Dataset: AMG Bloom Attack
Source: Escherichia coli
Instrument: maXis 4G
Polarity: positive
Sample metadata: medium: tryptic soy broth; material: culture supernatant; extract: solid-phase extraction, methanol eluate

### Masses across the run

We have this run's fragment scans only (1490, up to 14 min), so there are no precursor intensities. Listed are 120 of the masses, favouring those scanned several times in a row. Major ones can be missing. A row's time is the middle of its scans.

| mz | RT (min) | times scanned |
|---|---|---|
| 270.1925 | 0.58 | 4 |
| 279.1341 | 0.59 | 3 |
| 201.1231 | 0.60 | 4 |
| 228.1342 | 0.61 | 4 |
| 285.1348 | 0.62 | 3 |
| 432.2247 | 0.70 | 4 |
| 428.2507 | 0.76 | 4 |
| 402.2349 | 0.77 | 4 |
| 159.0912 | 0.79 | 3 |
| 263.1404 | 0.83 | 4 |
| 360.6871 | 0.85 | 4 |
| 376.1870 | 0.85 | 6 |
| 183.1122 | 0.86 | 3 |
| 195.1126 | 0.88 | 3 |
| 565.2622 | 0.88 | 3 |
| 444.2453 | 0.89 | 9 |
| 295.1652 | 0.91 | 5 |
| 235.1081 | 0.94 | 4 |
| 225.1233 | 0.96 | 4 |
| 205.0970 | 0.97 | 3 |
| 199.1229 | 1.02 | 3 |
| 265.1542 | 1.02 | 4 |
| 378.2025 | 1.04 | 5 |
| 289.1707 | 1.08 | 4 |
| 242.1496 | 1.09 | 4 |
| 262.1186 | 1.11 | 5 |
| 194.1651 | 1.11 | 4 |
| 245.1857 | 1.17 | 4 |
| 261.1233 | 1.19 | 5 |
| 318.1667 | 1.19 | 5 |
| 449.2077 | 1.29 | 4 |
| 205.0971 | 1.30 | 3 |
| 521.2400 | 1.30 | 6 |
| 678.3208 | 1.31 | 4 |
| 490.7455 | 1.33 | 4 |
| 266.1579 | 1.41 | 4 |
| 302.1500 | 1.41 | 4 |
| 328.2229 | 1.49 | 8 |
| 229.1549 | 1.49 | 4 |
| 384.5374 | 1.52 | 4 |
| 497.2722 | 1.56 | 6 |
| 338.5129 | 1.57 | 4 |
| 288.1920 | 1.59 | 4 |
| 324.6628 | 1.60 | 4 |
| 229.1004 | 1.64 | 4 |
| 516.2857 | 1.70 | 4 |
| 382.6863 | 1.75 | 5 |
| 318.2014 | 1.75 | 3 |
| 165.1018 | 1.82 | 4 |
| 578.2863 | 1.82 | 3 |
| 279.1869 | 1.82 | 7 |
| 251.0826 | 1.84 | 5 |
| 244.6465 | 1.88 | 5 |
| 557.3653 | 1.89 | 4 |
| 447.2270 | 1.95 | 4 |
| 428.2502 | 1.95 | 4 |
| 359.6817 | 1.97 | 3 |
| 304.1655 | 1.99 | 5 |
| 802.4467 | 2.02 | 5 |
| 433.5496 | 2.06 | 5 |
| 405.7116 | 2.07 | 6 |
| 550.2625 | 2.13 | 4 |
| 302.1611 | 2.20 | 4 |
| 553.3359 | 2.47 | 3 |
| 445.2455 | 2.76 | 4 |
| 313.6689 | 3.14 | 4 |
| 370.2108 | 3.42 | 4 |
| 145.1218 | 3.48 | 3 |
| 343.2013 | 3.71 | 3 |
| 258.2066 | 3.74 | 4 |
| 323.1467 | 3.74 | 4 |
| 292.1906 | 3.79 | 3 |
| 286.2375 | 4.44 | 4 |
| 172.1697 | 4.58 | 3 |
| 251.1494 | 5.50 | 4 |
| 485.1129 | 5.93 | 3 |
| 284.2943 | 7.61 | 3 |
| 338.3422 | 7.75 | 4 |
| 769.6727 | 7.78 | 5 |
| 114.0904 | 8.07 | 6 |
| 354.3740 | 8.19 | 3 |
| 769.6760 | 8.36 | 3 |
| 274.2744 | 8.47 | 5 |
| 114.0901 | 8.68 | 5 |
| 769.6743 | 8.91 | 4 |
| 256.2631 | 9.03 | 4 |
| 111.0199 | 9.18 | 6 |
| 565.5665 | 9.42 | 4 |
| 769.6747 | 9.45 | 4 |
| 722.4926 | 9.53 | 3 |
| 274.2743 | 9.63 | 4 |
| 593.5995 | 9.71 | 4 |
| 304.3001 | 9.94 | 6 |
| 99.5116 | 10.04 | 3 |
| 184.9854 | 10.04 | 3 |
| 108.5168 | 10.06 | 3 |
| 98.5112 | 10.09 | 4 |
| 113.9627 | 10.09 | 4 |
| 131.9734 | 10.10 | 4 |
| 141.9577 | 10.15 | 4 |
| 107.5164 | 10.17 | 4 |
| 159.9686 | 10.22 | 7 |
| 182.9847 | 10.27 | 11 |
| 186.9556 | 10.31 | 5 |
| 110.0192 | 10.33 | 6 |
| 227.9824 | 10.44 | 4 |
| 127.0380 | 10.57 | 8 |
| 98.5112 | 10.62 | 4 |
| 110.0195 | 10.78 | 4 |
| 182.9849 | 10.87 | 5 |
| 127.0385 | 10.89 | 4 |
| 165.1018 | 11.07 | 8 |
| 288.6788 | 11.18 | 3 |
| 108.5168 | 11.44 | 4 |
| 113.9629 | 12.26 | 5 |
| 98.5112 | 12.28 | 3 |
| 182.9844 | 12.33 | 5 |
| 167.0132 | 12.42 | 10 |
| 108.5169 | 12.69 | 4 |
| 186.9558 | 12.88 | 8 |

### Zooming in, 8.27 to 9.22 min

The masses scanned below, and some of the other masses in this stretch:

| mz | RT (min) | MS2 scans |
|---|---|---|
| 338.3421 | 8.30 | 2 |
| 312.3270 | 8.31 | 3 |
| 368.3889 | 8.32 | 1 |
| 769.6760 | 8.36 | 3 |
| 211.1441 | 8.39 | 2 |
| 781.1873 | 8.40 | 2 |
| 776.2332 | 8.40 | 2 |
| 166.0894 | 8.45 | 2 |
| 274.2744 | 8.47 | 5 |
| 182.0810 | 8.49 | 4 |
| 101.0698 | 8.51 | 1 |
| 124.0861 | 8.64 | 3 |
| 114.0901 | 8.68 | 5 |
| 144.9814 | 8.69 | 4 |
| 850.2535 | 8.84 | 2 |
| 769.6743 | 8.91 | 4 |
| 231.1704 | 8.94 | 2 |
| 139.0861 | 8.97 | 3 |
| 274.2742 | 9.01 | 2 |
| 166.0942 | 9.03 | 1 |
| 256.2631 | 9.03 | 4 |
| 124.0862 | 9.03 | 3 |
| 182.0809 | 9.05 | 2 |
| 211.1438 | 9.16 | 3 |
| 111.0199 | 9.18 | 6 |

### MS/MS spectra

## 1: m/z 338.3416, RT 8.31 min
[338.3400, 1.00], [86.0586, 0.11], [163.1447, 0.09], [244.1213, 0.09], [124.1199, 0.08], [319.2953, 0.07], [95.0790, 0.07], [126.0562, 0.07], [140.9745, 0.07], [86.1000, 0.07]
Best ion formula, uncertain: C22H44NO+. This scan alone may not settle the call.

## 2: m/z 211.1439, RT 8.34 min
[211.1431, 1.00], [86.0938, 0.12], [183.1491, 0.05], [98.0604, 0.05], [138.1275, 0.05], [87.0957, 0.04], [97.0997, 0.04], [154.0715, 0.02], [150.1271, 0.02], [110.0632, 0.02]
Ion formula C11H19N2O2+; adduct and structure open.

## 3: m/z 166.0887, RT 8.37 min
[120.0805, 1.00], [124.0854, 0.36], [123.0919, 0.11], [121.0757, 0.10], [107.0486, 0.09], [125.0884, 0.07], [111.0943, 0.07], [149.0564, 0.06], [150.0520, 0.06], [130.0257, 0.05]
Unassigned.

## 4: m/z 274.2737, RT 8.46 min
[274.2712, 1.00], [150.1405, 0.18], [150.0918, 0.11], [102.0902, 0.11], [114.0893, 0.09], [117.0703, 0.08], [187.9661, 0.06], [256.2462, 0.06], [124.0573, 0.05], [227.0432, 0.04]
Best ion formula, uncertain: C16H36NO2+.

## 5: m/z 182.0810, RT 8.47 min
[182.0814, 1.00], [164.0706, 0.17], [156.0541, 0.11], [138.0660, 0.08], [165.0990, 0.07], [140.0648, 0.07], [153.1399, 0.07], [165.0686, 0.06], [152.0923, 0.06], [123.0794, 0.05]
Best ion formula, uncertain: C9H12NO3+.

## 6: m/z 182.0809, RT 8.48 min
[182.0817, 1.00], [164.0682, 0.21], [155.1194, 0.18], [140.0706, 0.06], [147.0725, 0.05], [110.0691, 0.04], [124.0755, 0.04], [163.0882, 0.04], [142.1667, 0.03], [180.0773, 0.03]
Neutral losses: H2O to 164.0682, C2H2O to 140.0706. Low-mass fragments fit 124.0755 C7H10NO+.

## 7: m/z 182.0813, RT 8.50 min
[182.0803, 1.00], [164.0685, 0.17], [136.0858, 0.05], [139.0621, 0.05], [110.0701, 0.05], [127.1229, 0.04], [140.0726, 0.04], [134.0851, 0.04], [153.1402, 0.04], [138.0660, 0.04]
Best ion formula, uncertain: C9H12NO3+.

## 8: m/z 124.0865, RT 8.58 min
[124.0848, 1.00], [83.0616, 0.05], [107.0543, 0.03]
Ion formula C6H10N3+; adduct and structure open. This scan alone may not settle the call.

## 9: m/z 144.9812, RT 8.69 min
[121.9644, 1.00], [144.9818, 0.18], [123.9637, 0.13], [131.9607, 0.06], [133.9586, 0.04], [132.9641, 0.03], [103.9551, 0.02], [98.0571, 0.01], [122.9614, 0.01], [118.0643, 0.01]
Reads as inorganic or metal-containing ion. (p = 0.80)

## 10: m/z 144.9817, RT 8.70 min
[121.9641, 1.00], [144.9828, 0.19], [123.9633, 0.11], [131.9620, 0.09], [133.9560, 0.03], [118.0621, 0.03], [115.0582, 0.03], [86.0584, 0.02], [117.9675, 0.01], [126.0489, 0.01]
Reads as inorganic or metal-containing ion. (p = 0.80)

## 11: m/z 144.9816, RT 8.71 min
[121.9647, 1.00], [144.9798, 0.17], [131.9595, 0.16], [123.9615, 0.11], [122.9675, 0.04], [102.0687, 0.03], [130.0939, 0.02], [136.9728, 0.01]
Reads as inorganic or metal-containing ion. (p = 0.80)

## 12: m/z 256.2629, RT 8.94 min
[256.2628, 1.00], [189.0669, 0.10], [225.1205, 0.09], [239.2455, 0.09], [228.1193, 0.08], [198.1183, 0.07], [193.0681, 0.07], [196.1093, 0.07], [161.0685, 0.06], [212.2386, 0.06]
Best ion formula, uncertain: C16H34NO+. This scan alone may not settle the call.

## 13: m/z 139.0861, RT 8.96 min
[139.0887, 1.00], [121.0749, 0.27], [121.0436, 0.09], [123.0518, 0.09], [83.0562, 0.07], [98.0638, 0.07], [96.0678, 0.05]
Neutral losses: H2O to 121.0749. Low-mass fragments fit 121.0749 C7H9N2+.

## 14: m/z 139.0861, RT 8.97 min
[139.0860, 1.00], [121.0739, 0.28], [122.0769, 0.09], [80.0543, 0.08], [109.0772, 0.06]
Best ion formula, uncertain: C7H11N2O+.

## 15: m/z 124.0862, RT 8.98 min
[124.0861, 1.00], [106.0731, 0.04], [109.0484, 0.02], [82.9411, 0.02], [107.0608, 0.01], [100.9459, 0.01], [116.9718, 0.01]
Ion formula C6H10N3+; adduct and structure open. This scan alone may not settle the call.

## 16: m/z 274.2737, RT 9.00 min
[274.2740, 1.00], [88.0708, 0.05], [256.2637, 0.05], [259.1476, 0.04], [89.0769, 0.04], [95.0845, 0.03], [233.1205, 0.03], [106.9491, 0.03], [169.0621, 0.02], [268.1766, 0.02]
Best ion formula, uncertain: C16H36NO2+.

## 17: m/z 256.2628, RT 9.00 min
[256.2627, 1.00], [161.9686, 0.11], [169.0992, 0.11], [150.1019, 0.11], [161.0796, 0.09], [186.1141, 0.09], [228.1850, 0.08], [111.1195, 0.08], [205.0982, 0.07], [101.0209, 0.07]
Best ion formula, uncertain: C16H34NO+. This scan alone may not settle the call.

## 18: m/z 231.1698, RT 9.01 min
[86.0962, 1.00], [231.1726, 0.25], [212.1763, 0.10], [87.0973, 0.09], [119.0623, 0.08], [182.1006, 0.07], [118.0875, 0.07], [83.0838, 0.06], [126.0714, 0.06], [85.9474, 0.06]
C11H23N2O3+; most likely C11H22N2O3 as [M+H]+. No structure assigned. (p = 0.89). Likely class: Carboxylic acids and derivatives. This scan alone may not settle the call.
Candidates for C11H22N2O3 [M+H]+, with the chance of each:
  Leucylvaline, CC(C)CC(N)C(=O)NC(C(=O)O)C(C)C (0.15)
  H-Ile-Val-OH, CCC(C)C(N)C(=O)NC(C(=O)O)C(C)C (0.13)
  not listed (0.72)
Annotated peaks:
  86.0962 C5H12N+

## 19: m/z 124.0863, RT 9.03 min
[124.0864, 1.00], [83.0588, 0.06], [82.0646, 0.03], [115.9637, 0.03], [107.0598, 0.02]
Ion formula C6H10N3+; adduct and structure open.

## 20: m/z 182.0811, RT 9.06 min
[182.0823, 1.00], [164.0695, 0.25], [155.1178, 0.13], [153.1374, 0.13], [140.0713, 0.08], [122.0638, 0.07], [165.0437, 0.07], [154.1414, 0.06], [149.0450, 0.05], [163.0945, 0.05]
Neutral losses: H2O to 164.0695.

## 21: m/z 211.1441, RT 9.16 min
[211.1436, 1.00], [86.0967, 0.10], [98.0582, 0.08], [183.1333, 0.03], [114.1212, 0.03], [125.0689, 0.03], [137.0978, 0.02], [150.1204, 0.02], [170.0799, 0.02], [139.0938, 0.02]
C11H19N2O2+; most likely C11H18N2O2 as [M+H]+. No structure assigned.

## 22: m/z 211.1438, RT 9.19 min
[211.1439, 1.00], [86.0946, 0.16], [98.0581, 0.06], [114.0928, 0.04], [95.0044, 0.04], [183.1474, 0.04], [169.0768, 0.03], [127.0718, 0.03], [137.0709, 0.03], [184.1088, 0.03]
C11H19N2O2+; most likely C11H18N2O2 as [M+H]+. No structure assigned.

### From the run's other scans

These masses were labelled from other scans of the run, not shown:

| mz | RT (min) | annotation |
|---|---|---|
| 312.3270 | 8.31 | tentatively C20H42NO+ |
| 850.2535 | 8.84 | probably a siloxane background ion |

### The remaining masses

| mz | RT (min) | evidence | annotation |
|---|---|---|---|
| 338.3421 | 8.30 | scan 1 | tentatively C22H44NO+ |
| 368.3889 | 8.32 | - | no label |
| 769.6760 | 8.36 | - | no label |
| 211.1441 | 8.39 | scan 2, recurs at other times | probably C11H19N2O2+ (perhaps background, or a peak's tail) |
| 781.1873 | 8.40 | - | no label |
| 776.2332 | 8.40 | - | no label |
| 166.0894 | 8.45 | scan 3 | no label |
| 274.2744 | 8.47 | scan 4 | tentatively C16H36NO2+ |
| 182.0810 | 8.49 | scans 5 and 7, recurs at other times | tentatively C9H12NO3+ (perhaps background, or a peak's tail) |
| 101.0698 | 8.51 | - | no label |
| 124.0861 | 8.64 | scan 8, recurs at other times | probably C6H10N3+ (perhaps background, or a peak's tail) |
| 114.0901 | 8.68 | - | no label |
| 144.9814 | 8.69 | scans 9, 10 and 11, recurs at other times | probably an inorganic or metal-containing ion (perhaps background, or a peak's tail) |
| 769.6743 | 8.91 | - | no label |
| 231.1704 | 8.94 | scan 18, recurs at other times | probably C11H22N2O3 [M+H]+ (perhaps background, or a peak's tail) |
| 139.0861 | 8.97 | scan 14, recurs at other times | tentatively C7H11N2O+ (perhaps background, or a peak's tail) |
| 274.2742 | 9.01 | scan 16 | tentatively C16H36NO2+ |
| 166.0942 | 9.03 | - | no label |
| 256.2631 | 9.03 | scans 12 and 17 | tentatively C16H34NO+ |
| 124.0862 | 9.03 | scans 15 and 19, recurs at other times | probably C6H10N3+ (perhaps background, or a peak's tail) |
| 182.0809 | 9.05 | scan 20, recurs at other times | no label (perhaps background, or a peak's tail) |
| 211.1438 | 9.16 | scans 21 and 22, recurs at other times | probably C11H18N2O2 [M+H]+ (perhaps background, or a peak's tail) |
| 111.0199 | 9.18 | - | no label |